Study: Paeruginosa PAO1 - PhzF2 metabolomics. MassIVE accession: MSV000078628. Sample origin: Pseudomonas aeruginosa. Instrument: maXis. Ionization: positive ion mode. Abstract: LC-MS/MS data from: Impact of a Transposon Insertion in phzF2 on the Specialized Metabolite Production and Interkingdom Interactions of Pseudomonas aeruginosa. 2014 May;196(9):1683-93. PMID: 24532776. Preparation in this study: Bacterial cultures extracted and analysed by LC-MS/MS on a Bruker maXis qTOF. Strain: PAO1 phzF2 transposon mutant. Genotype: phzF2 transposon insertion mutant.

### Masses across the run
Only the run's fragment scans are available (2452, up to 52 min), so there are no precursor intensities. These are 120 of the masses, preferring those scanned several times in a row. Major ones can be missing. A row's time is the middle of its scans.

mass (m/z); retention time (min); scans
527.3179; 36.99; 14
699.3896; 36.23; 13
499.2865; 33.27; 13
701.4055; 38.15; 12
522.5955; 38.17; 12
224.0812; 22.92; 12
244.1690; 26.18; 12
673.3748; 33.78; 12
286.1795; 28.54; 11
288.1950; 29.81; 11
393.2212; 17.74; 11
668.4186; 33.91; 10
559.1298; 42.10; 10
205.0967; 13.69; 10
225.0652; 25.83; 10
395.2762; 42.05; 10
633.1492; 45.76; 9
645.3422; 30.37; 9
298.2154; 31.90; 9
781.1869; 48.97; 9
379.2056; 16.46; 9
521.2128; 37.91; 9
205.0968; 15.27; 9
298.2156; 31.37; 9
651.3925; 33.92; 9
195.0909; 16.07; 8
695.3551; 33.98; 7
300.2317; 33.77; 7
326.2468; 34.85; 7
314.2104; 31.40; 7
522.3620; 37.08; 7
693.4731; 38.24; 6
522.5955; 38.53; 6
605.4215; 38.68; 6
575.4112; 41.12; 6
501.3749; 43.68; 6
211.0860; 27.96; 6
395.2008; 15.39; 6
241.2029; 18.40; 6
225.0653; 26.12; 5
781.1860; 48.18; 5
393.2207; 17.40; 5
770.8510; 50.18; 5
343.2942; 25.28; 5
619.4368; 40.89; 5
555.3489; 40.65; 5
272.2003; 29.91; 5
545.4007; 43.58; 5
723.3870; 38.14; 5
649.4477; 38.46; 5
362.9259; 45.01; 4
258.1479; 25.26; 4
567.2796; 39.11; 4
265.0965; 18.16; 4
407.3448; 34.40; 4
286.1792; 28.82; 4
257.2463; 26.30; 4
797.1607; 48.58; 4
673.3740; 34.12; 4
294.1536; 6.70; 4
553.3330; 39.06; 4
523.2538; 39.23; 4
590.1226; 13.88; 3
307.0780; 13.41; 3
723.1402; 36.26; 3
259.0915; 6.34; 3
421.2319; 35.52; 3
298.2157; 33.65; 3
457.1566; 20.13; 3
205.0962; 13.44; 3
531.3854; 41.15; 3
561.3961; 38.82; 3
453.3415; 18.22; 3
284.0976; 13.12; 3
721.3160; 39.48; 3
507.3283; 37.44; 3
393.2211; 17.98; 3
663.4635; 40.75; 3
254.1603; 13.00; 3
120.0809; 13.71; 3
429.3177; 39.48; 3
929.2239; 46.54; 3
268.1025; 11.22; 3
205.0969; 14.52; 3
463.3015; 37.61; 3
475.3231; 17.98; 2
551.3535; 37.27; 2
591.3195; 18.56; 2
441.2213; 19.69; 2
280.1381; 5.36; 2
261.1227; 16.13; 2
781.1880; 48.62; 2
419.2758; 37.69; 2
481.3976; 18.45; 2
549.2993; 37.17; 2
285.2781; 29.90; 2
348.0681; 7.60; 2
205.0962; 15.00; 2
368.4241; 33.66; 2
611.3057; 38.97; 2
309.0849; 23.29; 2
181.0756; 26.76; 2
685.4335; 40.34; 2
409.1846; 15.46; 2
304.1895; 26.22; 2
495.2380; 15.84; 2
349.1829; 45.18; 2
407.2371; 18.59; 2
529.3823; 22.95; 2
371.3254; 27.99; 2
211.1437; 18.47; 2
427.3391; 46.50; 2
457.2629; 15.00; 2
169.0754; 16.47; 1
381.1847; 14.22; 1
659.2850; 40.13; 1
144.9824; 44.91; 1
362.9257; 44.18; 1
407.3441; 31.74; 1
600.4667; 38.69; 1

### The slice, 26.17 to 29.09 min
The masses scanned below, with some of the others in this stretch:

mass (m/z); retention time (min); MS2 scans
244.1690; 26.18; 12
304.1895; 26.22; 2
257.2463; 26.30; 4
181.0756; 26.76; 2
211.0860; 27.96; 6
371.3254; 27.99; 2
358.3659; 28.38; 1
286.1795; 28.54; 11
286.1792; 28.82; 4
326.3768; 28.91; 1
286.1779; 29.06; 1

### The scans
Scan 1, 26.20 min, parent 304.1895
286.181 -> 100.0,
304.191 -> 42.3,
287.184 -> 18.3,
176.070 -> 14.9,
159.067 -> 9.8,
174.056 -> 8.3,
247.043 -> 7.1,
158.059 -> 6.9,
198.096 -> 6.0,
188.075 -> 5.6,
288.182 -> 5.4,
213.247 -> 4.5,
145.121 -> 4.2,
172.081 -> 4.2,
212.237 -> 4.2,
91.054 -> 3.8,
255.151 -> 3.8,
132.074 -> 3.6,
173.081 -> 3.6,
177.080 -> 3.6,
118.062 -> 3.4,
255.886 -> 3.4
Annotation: Best ion formula, uncertain: C18H26NO3+.
Peaks:
- 304.191 = C18H26NO3+ (precursor)
- 286.181 = C18H24NO2+ (loss of H2O)
- 176.070 = C10H10NO2+
- 174.056 = C10H8NO2+
- 158.059 = C10H8NO+
- 145.121 = C8H17O2+

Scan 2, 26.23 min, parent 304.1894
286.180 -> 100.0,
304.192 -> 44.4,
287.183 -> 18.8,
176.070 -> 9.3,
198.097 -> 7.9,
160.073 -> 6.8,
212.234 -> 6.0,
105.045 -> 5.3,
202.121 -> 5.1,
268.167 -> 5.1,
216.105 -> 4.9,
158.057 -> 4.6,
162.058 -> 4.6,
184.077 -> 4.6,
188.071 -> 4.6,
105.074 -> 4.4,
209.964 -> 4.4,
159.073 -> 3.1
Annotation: Not annotated.

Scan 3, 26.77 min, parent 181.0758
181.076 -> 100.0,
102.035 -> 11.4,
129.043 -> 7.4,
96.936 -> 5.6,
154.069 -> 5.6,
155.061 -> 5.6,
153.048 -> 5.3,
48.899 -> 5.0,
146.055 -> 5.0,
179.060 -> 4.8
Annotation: Ion formula C12H9N2+; adduct and structure open. A better scan would help confirm this.

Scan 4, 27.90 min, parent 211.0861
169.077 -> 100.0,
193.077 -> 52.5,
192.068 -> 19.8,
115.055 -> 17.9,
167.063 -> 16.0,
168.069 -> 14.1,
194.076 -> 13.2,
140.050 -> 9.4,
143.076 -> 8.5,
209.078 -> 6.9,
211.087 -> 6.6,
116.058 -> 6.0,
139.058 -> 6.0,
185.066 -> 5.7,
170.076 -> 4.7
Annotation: C13H10N2O, seen as [M+H]+; assigned to 1-acetyl beta carboline, CC(=O)c1nccc2c1[nH]c1ccccc12.
Peaks:
- 211.087 = C13H11N2O+ (precursor)
- 193.077 = C13H9N2+ (loss of H2O)
- 169.077 = C11H9N2+ (loss of C2H2O)
- 140.050 = C10H6N+ (loss of C3H5NO)
- 115.055 = C9H7+ (loss of C4H4N2O)
Candidates for C13H10N2O [M+H]+, with the chance of each:
- 1-acetyl beta carboline, CC(=O)c1nccc2c1[nH]c1ccccc12 (92%)
- not listed (8%)

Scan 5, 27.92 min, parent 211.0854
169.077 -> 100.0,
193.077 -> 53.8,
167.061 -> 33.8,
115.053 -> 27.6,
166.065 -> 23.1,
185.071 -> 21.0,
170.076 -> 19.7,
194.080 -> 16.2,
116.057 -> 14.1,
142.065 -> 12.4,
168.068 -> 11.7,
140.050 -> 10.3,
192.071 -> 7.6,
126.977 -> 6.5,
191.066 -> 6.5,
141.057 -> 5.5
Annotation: Likely formula C13H10N2O ([M+H]+, ion C13H11N2O+).
Peaks:
- 193.077 = C13H9N2+ (loss of H2O)
- 185.071 = C11H9N2O+ (loss of C2H2)
- 169.077 = C11H9N2+ (loss of C2H2O)
- 167.061 = C11H7N2+ (loss of C2H4O)
- 166.065 = C12H8N+ (loss of CH3NO)
- 142.065 = C10H8N+ (loss of C3H3NO)
- 140.050 = C10H6N+ (loss of C3H5NO)
- 115.053 = C9H7+ (loss of C4H4N2O)

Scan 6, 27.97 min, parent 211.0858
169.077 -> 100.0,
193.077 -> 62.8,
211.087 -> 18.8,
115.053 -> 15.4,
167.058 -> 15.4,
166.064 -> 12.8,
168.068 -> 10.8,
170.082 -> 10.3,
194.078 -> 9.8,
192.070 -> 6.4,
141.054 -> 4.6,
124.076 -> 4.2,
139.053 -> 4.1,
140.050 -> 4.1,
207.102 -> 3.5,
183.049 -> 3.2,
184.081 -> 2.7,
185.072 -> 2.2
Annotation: Level 3: C13H10N2O | [M+H]+ | 1-acetyl beta carboline or isomer | CC(=O)c1nccc2c1[nH]c1ccccc12.
Peaks:
- 211.087 = C13H11N2O+ (precursor)
- 193.077 = C13H9N2+ (loss of H2O)
- 185.072 = C11H9N2O+ (loss of C2H2)
- 169.077 = C11H9N2+ (loss of C2H2O)
- 166.064 = C12H8N+ (loss of CH3NO)

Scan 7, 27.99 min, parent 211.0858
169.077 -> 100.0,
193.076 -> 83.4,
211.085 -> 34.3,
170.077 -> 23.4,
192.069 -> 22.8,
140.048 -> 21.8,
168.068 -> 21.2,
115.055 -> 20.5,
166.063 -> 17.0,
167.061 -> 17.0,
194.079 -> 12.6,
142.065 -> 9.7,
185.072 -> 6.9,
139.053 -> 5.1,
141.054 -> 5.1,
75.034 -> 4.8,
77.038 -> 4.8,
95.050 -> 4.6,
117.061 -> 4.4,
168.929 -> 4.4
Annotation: C13H10N2O, seen as [M+H]+; assigned to 1-acetyl beta carboline, CC(=O)c1nccc2c1[nH]c1ccccc12.
Peaks:
- 211.085 = C13H11N2O+ (precursor)
- 193.076 = C13H9N2+ (loss of H2O)
- 185.072 = C11H9N2O+ (loss of C2H2)
- 169.077 = C11H9N2+ (loss of C2H2O)
- 167.061 = C11H7N2+ (loss of C2H4O)
- 142.065 = C10H8N+ (loss of C3H3NO)
- 140.048 = C10H6N+ (loss of C3H5NO)
- 139.053 = C11H7+ (loss of C2H4N2O)
- 115.055 = C9H7+ (loss of C4H4N2O)
- 95.050 = C6H7O+
- 77.038 = C6H5+ phenyl
Candidates for C13H10N2O [M+H]+, with the chance of each:
- 1-acetyl beta carboline, CC(=O)c1nccc2c1[nH]c1ccccc12 (93%)
- not listed (7%)

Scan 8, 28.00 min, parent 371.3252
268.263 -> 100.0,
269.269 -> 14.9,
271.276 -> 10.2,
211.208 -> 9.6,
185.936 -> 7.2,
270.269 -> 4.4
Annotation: Ion formula C21H43N2O3+; adduct and structure open.
Peaks:
- 271.276 = C16H35N2O+
- 268.263 = C17H34NO+
- 211.208 = C14H27O+

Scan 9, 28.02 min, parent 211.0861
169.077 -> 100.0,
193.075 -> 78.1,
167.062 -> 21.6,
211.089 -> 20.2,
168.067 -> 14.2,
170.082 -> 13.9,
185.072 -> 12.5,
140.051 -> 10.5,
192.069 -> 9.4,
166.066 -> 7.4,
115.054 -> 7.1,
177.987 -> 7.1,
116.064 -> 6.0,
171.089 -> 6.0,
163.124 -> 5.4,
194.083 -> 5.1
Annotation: C13H10N2O, [M+H]+: 1-acetyl beta carboline or an isomer (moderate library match). CC(=O)c1nccc2c1[nH]c1ccccc12.
Peaks:
- 211.089 = C13H11N2O+ (precursor)
- 193.075 = C13H9N2+ (loss of H2O)
- 185.072 = C11H9N2O+ (loss of C2H2)
- 169.077 = C11H9N2+ (loss of C2H2O)
- 167.062 = C11H7N2+ (loss of C2H4O)
- 166.066 = C12H8N+ (loss of CH3NO)

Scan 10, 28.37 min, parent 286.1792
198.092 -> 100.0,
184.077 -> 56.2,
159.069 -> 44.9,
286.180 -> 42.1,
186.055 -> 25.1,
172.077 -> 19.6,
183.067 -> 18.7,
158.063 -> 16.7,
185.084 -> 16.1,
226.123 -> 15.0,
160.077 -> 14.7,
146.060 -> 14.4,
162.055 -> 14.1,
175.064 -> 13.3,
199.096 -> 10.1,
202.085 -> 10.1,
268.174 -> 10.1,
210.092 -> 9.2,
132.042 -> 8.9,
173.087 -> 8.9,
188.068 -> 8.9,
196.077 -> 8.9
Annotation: C18H23NO2, [M+H]+, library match (level 2). SMILES CCCCCC=CCc1c(C)c(O)c2ccccc2[n+]1[O-] Regioisomers cannot be ruled out by MS2.
Peaks:
- 286.180 = C18H24NO2+ (precursor)
- 226.123 = C15H16NO+ (loss of C3H8O)
- 202.085 = C12H12NO2+ (loss of C6H12)
- 198.092 = C13H12NO+ (loss of C5H12O)
- 186.055 = C11H8NO2+
- 184.077 = C12H10NO+
- 172.077 = C11H10NO+
- 162.055 = C9H8NO2+
- 160.077 = C10H10NO+
- 146.060 = C9H8NO+

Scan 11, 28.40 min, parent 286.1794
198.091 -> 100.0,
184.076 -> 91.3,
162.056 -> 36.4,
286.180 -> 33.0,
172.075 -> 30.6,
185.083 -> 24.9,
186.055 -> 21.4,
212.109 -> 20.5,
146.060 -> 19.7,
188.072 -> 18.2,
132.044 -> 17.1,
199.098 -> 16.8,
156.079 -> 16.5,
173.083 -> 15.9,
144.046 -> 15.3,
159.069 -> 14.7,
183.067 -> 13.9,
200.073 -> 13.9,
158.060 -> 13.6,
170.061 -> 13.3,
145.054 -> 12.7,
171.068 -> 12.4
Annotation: Level 3: C18H23NO2 | [M+H]+ | c1(C)c(O)c2ccccc2[n+]([O-])c1CC=CCCCCC or isomer.
Peaks:
- 286.180 = C18H24NO2+ (precursor)
- 212.109 = C14H14NO+ (loss of C4H10O)
- 198.091 = C13H12NO+ (loss of C5H12O)
- 188.072 = C11H10NO2+ (loss of C7H14)
- 186.055 = C11H8NO2+
- 184.076 = C12H10NO+
- 172.075 = C11H10NO+
- 162.056 = C9H8NO2+
- 158.060 = C10H8NO+
- 146.060 = C9H8NO+
- 144.046 = C9H6NO+
- 132.044 = C8H6NO+

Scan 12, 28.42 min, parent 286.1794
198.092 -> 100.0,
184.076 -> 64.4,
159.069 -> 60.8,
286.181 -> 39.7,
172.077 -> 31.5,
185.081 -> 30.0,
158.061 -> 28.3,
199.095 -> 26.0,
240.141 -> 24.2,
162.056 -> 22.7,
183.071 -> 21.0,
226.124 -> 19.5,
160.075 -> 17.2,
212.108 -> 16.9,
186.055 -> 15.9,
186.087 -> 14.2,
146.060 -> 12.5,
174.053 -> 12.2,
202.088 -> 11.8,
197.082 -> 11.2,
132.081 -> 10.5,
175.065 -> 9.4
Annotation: C18H23NO2, [M+H]+: CCCCCC=CCc1c(C)c(O)c2ccccc2[n+]1[O-] or an isomer (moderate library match).
Peaks:
- 286.181 = C18H24NO2+ (precursor)
- 240.141 = C16H18NO+ (loss of C2H6O)
- 226.124 = C15H16NO+ (loss of C3H8O)
- 212.108 = C14H14NO+ (loss of C4H10O)
- 202.088 = C12H12NO2+ (loss of C6H12)
- 198.092 = C13H12NO+ (loss of C5H12O)
- 186.055 = C11H8NO2+
- 184.076 = C12H10NO+
- 172.077 = C11H10NO+
- 162.056 = C9H8NO2+
- 160.075 = C10H10NO+
- 158.061 = C10H8NO+
- 146.060 = C9H8NO+
- 132.081 = C9H10N+

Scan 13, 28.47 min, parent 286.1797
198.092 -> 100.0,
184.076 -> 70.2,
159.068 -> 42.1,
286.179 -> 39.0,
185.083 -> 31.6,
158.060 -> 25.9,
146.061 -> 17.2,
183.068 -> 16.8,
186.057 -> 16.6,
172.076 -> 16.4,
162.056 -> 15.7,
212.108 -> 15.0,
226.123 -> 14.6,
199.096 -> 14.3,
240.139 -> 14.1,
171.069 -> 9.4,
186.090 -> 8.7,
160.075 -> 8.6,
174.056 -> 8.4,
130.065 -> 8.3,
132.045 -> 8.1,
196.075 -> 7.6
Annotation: Level 2: C18H23NO2 | [M+H]+ | CCCCCC=CCc1c(C)c(O)c2ccccc2[n+]1[O-].
Peaks:
- 286.179 = C18H24NO2+ (precursor)
- 240.139 = C16H18NO+ (loss of C2H6O)
- 226.123 = C15H16NO+ (loss of C3H8O)
- 212.108 = C14H14NO+ (loss of C4H10O)
- 198.092 = C13H12NO+ (loss of C5H12O)
- 186.090 = C12H12NO+
- 184.076 = C12H10NO+
- 174.056 = C10H8NO2+ from *c1c(C)c(O)c2ccccc2[n+]1[O-]
- 172.076 = C11H10NO+
- 162.056 = C9H8NO2+
- 160.075 = C10H10NO+
- 158.060 = C10H8NO+
- 146.061 = C9H8NO+
- 132.045 = C8H6NO+
- 130.065 = C9H8N+

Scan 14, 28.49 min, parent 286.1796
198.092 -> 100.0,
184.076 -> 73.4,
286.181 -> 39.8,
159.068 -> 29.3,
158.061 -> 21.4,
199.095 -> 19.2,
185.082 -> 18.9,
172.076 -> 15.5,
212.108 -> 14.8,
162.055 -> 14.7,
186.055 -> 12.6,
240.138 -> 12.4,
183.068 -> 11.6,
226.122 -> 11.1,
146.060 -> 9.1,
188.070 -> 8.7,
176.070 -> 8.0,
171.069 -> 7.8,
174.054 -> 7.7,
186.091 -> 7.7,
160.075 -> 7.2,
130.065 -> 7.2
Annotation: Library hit: CCCCCC=CCc1c(C)c(O)c2ccccc2[n+]1[O-]; C18H23NO2; [M+H]+.
Peaks:
- 286.181 = C18H24NO2+ (precursor)
- 240.138 = C16H18NO+ (loss of C2H6O)
- 226.122 = C15H16NO+ (loss of C3H8O)
- 212.108 = C14H14NO+ (loss of C4H10O)
- 198.092 = C13H12NO+ (loss of C5H12O)
- 188.070 = C11H10NO2+ from *Cc1c(C)c(O)c2ccccc2[n+]1[O-]
- 186.091 = C12H12NO+
- 186.055 = C11H8NO2+
- 184.076 = C12H10NO+
- 176.070 = C10H10NO2+ from *c1c(C)c(O)c2ccccc2[n+]1[O-]
- 174.054 = C10H8NO2+ from *c1c(C)c(O)c2ccccc2[n+]1[O-]
- 172.076 = C11H10NO+
- 162.055 = C9H8NO2+
- 160.075 = C10H10NO+
- 158.061 = C10H8NO+
- 146.060 = C9H8NO+
- 130.065 = C9H8N+

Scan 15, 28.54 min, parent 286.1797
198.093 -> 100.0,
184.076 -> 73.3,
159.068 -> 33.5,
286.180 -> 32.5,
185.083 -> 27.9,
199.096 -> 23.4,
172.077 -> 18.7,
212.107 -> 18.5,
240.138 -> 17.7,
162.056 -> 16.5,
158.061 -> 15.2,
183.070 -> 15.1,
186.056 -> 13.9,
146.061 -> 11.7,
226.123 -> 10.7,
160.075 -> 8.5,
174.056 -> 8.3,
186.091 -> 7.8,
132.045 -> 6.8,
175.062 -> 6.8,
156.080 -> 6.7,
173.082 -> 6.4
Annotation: C18H23NO2, [M+H]+, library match (level 2). SMILES CCCCCC=CCc1c(C)c(O)c2ccccc2[n+]1[O-] No standard was run, so an isomer is possible.
Peaks:
- 286.180 = C18H24NO2+ (precursor)
- 240.138 = C16H18NO+ (loss of C2H6O)
- 226.123 = C15H16NO+ (loss of C3H8O)
- 212.107 = C14H14NO+ (loss of C4H10O)
- 198.093 = C13H12NO+ (loss of C5H12O)
- 186.091 = C12H12NO+
- 186.056 = C11H8NO2+
- 184.076 = C12H10NO+
- 174.056 = C10H8NO2+ from *c1c(C)c(O)c2ccccc2[n+]1[O-]
- 172.077 = C11H10NO+
- 162.056 = C9H8NO2+
- 160.075 = C10H10NO+
- 158.061 = C10H8NO+
- 156.080 = C11H10N+
- 146.061 = C9H8NO+
- 132.045 = C8H6NO+

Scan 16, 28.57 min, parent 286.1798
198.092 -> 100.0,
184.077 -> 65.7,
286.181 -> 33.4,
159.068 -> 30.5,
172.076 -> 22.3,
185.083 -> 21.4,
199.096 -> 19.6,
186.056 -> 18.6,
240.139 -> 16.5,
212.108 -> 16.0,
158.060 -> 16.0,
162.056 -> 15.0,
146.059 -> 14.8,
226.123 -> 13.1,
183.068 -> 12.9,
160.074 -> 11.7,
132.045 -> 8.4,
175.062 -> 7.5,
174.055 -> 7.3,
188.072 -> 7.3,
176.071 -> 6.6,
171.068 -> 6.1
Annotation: C18H23NO2, [M+H]+, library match (level 2). SMILES CCCCCC=CCc1c(C)c(O)c2ccccc2[n+]1[O-].
Peaks:
- 286.181 = C18H24NO2+ (precursor)
- 240.139 = C16H18NO+ (loss of C2H6O)
- 226.123 = C15H16NO+ (loss of C3H8O)
- 212.108 = C14H14NO+ (loss of C4H10O)
- 198.092 = C13H12NO+ (loss of C5H12O)
- 188.072 = C11H10NO2+ from *Cc1c(C)c(O)c2ccccc2[n+]1[O-]
- 186.056 = C11H8NO2+
- 184.077 = C12H10NO+
- 176.071 = C10H10NO2+ from *c1c(C)c(O)c2ccccc2[n+]1[O-]
- 174.055 = C10H8NO2+ from *c1c(C)c(O)c2ccccc2[n+]1[O-]
- 172.076 = C11H10NO+
- 162.056 = C9H8NO2+
- 158.060 = C10H8NO+
- 146.059 = C9H8NO+
- 132.045 = C8H6NO+

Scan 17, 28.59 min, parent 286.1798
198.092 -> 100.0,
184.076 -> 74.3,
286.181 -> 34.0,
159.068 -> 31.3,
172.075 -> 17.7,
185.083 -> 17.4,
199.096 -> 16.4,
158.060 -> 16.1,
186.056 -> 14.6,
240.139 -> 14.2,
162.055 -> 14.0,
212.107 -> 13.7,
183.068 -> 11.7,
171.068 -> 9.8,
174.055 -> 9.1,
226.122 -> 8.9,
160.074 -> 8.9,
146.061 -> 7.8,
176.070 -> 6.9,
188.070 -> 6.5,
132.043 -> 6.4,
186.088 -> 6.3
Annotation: Level 2: C18H23NO2 | [M+H]+ | Oc1c(C)c(CC=CCCCCC)[n+]([O-])c2ccccc12.
Peaks:
- 286.181 = C18H24NO2+ (precursor)
- 240.139 = C16H18NO+ (loss of C2H6O)
- 226.122 = C15H16NO+ (loss of C3H8O)
- 212.107 = C14H14NO+ (loss of C4H10O)
- 198.092 = C13H12NO+ (loss of C5H12O)
- 188.070 = C11H10NO2+ from *Cc1c(C)c(O)c2ccccc2[n+]1[O-]
- 186.056 = C11H8NO2+
- 184.076 = C12H10NO+
- 176.070 = C10H10NO2+ from *c1c(C)c(O)c2ccccc2[n+]1[O-]
- 174.055 = C10H8NO2+ from *c1c(C)c(O)c2ccccc2[n+]1[O-]
- 172.075 = C11H10NO+
- 162.055 = C9H8NO2+
- 160.074 = C10H10NO+
- 158.060 = C10H8NO+
- 146.061 = C9H8NO+
- 132.043 = C8H6NO+

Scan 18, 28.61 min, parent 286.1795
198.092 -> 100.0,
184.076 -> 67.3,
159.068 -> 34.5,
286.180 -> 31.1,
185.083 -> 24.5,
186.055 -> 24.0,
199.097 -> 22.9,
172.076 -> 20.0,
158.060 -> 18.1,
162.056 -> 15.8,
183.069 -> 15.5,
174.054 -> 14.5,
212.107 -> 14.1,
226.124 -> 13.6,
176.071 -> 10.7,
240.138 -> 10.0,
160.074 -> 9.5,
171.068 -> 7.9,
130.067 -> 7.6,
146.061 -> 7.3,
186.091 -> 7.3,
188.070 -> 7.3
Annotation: C18H23NO2, [M+H]+, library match (level 2). SMILES CCCCCC=CCc1c(C)c(O)c2ccccc2[n+]1[O-].
Peaks:
- 286.180 = C18H24NO2+ (precursor)
- 240.138 = C16H18NO+ (loss of C2H6O)
- 226.124 = C15H16NO+ (loss of C3H8O)
- 212.107 = C14H14NO+ (loss of C4H10O)
- 198.092 = C13H12NO+ (loss of C5H12O)
- 188.070 = C11H10NO2+ from *Cc1c(C)c(O)c2ccccc2[n+]1[O-]
- 186.091 = C12H12NO+
- 186.055 = C11H8NO2+
- 184.076 = C12H10NO+
- 176.071 = C10H10NO2+ from *c1c(C)c(O)c2ccccc2[n+]1[O-]
- 174.054 = C10H8NO2+ from *c1c(C)c(O)c2ccccc2[n+]1[O-]
- 172.076 = C11H10NO+
- 162.056 = C9H8NO2+
- 158.060 = C10H8NO+
- 146.061 = C9H8NO+
- 130.067 = C9H8N+

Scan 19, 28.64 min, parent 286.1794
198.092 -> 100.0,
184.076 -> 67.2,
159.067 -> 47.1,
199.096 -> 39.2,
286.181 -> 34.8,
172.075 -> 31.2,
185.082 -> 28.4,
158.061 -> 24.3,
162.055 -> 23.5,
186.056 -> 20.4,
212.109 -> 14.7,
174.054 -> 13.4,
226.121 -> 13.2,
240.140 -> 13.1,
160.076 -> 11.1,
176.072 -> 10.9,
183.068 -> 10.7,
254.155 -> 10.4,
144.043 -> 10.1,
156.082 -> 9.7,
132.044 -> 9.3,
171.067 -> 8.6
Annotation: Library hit: CCCCCC=CCc1c(C)c(O)c2ccccc2[n+]1[O-]; C18H23NO2; [M+H]+. A positional isomer or stereoisomer could give the same spectrum.
Peaks:
- 286.181 = C18H24NO2+ (precursor)
- 254.155 = C17H20NO+ (loss of CH4O)
- 240.140 = C16H18NO+ (loss of C2H6O)
- 226.121 = C15H16NO+ (loss of C3H8O)
- 212.109 = C14H14NO+ (loss of C4H10O)
- 198.092 = C13H12NO+ (loss of C5H12O)
- 186.056 = C11H8NO2+
- 184.076 = C12H10NO+
- 176.072 = C10H10NO2+ from *c1c(C)c(O)c2ccccc2[n+]1[O-]
- 174.054 = C10H8NO2+ from *c1c(C)c(O)c2ccccc2[n+]1[O-]
- 172.075 = C11H10NO+
- 162.055 = C9H8NO2+
- 160.076 = C10H10NO+
- 158.061 = C10H8NO+
- 156.082 = C11H10N+
- 144.043 = C9H6NO+
- 132.044 = C8H6NO+

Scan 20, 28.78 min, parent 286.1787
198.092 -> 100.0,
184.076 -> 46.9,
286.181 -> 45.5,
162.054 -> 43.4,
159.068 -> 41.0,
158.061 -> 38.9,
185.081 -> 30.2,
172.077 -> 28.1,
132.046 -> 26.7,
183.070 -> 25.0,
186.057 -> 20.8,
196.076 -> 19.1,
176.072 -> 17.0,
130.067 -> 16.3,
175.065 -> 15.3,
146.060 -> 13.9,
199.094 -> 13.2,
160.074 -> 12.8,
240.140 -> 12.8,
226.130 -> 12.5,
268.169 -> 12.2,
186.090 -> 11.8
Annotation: Level 3: C18H23NO2 | [M+H]+ | CCCCCC=CCc1c(C)c(O)c2ccccc2[n+]1[O-] or isomer.
Peaks:
- 286.181 = C18H24NO2+ (precursor)
- 268.169 = C18H22NO+ (loss of H2O)
- 240.140 = C16H18NO+ (loss of C2H6O)
- 198.092 = C13H12NO+ (loss of C5H12O)
- 186.090 = C12H12NO+
- 186.057 = C11H8NO2+
- 184.076 = C12H10NO+
- 176.072 = C10H10NO2+
- 172.077 = C11H10NO+
- 162.054 = C9H8NO2+
- 158.061 = C10H8NO+
- 146.060 = C9H8NO+
- 132.046 = C8H6NO+
- 130.067 = C9H8N+

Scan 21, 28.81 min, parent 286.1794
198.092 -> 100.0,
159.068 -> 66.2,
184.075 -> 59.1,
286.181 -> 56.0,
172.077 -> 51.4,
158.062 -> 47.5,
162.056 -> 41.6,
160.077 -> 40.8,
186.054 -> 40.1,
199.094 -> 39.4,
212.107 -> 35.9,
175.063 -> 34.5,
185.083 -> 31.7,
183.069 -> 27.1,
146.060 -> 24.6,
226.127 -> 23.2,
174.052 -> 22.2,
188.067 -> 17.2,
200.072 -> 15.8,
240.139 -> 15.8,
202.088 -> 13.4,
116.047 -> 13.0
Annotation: [M+H]+ of C18H23NO2; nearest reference CCCCCC=CCc1c(C)c(O)c2ccccc2[n+]1[O-], or a close isomer.
Peaks:
- 286.181 = C18H24NO2+ (precursor)
- 240.139 = C16H18NO+ (loss of C2H6O)
- 212.107 = C14H14NO+ (loss of C4H10O)
- 202.088 = C12H12NO2+ (loss of C6H12)
- 198.092 = C13H12NO+ (loss of C5H12O)
- 186.054 = C11H8NO2+
- 184.075 = C12H10NO+
- 172.077 = C11H10NO+
- 162.056 = C9H8NO2+
- 160.077 = C10H10NO+
- 158.062 = C10H8NO+
- 146.060 = C9H8NO+

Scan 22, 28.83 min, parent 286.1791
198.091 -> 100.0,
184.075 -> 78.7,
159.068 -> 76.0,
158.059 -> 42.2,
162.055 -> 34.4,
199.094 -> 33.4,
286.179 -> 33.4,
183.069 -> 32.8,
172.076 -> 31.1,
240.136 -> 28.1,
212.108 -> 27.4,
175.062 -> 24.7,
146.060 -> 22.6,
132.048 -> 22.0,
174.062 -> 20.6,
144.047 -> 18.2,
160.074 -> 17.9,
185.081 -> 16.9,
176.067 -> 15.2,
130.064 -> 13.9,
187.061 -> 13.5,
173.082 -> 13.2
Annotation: C18H23NO2, [M+H]+: [n+]1([O-])c(CC=CCCCCC)c(C)c(O)c2ccccc21 or an isomer (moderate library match).
Peaks:
- 286.179 = C18H24NO2+ (precursor)
- 240.136 = C16H18NO+ (loss of C2H6O)
- 212.108 = C14H14NO+ (loss of C4H10O)
- 198.091 = C13H12NO+ (loss of C5H12O)
- 184.075 = C12H10NO+
- 172.076 = C11H10NO+
- 162.055 = C9H8NO2+
- 158.059 = C10H8NO+
- 146.060 = C9H8NO+
- 130.064 = C9H8N+

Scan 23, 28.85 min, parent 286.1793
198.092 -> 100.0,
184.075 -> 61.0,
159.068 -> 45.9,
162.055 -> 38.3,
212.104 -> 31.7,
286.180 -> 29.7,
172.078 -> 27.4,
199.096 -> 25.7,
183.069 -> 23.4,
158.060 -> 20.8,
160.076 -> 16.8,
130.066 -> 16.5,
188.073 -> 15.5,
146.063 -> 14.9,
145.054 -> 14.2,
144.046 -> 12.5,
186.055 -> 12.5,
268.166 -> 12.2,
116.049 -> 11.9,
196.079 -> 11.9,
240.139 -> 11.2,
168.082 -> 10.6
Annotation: [M+H]+ of C18H23NO2; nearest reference CCCCCC=CCc1c(C)c(O)c2ccccc2[n+]1[O-], or a close isomer.
Peaks:
- 286.180 = C18H24NO2+ (precursor)
- 240.139 = C16H18NO+ (loss of C2H6O)
- 198.092 = C13H12NO+ (loss of C5H12O)
- 188.073 = C11H10NO2+ (loss of C7H14)
- 186.055 = C11H8NO2+
- 184.075 = C12H10NO+
- 162.055 = C9H8NO2+
- 160.076 = C10H10NO+
- 158.060 = C10H8NO+
- 130.066 = C9H8N+
- 116.049 = C8H6N+

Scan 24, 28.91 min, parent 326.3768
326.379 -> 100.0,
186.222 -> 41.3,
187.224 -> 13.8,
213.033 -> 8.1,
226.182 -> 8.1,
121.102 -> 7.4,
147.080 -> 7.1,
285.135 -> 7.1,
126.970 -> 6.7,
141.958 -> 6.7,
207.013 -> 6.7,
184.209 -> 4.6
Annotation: Best ion formula, uncertain: C22H48N+. A better scan would help confirm this.

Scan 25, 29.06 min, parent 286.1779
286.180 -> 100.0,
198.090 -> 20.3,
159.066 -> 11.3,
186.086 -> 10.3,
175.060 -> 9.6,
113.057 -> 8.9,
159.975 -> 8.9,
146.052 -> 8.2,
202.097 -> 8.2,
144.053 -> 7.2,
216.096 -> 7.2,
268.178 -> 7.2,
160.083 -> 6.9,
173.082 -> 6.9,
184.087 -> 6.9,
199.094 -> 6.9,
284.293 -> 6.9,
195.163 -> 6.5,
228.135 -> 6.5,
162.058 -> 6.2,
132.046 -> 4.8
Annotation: Formula candidates: C13H24N3O4+, score 0.14.

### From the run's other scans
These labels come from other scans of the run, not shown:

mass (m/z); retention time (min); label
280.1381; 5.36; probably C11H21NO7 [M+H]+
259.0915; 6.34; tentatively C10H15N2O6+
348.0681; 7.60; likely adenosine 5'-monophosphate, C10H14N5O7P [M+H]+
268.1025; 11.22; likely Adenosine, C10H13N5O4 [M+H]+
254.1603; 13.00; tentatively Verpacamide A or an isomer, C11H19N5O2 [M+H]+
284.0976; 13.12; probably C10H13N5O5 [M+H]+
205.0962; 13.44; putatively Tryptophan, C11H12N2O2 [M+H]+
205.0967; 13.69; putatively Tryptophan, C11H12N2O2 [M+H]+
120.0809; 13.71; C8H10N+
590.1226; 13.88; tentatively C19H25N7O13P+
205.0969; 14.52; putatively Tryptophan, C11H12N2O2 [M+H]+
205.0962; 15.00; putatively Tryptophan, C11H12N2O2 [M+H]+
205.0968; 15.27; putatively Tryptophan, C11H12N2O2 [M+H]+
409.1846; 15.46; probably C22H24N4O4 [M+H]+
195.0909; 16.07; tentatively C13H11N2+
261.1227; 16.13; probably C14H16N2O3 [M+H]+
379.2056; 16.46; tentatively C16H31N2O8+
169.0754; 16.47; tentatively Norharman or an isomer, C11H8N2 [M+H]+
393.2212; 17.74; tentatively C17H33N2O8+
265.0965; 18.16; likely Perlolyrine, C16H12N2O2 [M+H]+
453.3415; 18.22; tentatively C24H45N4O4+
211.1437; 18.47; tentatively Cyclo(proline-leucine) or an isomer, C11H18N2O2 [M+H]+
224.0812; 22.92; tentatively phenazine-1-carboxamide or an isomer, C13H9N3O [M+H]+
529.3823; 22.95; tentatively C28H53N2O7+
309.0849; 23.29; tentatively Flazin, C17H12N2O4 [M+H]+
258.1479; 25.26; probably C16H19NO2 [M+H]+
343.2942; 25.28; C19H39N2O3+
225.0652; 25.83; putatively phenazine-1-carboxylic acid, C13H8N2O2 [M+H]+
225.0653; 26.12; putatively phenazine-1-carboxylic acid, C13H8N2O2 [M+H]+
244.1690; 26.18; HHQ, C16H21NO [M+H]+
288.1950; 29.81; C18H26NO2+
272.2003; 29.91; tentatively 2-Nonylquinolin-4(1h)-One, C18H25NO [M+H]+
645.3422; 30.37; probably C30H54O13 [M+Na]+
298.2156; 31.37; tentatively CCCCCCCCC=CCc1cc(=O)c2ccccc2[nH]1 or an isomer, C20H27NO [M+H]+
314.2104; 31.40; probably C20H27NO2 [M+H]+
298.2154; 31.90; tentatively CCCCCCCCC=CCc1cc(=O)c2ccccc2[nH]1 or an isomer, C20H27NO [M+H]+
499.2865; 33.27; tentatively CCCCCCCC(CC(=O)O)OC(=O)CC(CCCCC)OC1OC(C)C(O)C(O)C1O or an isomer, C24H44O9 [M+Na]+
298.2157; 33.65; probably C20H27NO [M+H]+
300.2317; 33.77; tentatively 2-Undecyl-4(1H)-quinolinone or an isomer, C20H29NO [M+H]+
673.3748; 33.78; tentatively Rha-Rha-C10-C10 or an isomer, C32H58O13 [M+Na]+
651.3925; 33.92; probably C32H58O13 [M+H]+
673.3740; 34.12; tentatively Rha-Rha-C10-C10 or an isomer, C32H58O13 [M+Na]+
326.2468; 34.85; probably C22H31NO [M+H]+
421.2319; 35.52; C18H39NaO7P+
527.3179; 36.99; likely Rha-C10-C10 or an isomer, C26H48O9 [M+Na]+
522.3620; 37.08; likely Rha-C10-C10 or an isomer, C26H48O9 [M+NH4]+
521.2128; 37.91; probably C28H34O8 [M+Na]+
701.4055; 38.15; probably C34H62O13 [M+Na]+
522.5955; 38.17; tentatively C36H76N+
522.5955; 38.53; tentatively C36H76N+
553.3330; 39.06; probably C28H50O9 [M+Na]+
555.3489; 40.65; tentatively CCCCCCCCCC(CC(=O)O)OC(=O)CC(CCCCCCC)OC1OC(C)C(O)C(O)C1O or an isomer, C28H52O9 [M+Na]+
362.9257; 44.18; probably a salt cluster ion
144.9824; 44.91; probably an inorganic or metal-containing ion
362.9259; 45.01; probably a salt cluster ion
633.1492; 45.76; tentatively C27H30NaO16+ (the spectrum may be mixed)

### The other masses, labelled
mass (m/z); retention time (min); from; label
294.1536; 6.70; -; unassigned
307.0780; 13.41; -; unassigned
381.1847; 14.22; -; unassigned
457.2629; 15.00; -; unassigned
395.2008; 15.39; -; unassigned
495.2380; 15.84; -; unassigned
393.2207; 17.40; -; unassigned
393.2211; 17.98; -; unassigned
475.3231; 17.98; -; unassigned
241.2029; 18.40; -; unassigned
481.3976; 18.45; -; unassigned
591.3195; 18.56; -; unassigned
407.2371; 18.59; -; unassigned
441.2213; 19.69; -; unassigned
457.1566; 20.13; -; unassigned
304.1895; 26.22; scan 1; tentatively C18H26NO3+
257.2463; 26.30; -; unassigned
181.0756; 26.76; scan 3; probably C12H9N2+
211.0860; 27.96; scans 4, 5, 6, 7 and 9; 1-acetyl beta carboline, C13H10N2O [M+H]+
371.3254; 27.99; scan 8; C21H43N2O3+
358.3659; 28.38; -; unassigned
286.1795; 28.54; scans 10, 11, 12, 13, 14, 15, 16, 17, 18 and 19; putatively CCCCCC=CCc1c(C)c(O)c2ccccc2[n+]1[O-], C18H23NO2 [M+H]+
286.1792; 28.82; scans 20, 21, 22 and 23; tentatively CCCCCC=CCc1c(C)c(O)c2ccccc2[n+]1[O-] or an isomer, C18H23NO2 [M+H]+
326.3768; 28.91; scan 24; tentatively C22H48N+
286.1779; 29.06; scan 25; unassigned
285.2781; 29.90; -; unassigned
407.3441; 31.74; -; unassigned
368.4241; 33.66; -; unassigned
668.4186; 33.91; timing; probably [M+NH4]+ of the molecule that gives 651.3925 (C32H58O13)
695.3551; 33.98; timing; probably [M+2Na-H]+ of the molecule that gives 651.3925 (C32H58O13)
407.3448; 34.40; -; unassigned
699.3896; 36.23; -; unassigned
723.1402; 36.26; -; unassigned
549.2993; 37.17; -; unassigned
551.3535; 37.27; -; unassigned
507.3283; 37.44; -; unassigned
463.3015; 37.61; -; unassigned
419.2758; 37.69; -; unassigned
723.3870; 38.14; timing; probably [M+2Na-H]+ of the molecule that gives 701.4055 (C34H62O13)
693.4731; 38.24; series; likely a PEG-type polymer or detergent, in a series 44.026 Da apart in neutral mass
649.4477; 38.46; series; likely a PEG-type polymer or detergent, in a series 44.026 Da apart in neutral mass
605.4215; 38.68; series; likely a PEG-type polymer or detergent, in a series 44.026 Da apart in neutral mass
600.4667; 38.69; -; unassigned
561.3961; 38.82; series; likely a PEG-type polymer or detergent, in a series 44.026 Da apart in neutral mass
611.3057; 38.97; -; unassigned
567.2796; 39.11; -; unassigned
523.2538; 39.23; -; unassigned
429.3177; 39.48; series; likely a PEG-type polymer or detergent, in a series 44.026 Da apart in neutral mass
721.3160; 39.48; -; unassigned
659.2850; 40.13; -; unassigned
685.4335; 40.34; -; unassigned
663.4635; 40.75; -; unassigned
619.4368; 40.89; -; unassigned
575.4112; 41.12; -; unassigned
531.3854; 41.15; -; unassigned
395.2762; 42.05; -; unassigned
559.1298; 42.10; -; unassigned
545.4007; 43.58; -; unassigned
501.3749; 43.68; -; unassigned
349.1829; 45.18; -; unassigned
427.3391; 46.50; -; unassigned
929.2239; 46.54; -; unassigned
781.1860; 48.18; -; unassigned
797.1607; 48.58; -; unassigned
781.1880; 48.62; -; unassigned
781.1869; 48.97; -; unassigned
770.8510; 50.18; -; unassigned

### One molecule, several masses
- At 33.92 min, 3 masses probably come from one molecule, C32H58O13: 651.3925 [M+H]+, 668.4186 [M+NH4]+ and 695.3551 [M+2Na-H]+.
- At 38.15 min, 2 masses probably come from one molecule, C34H62O13: 701.4055 [M+Na]+ and 723.3870 [M+2Na-H]+.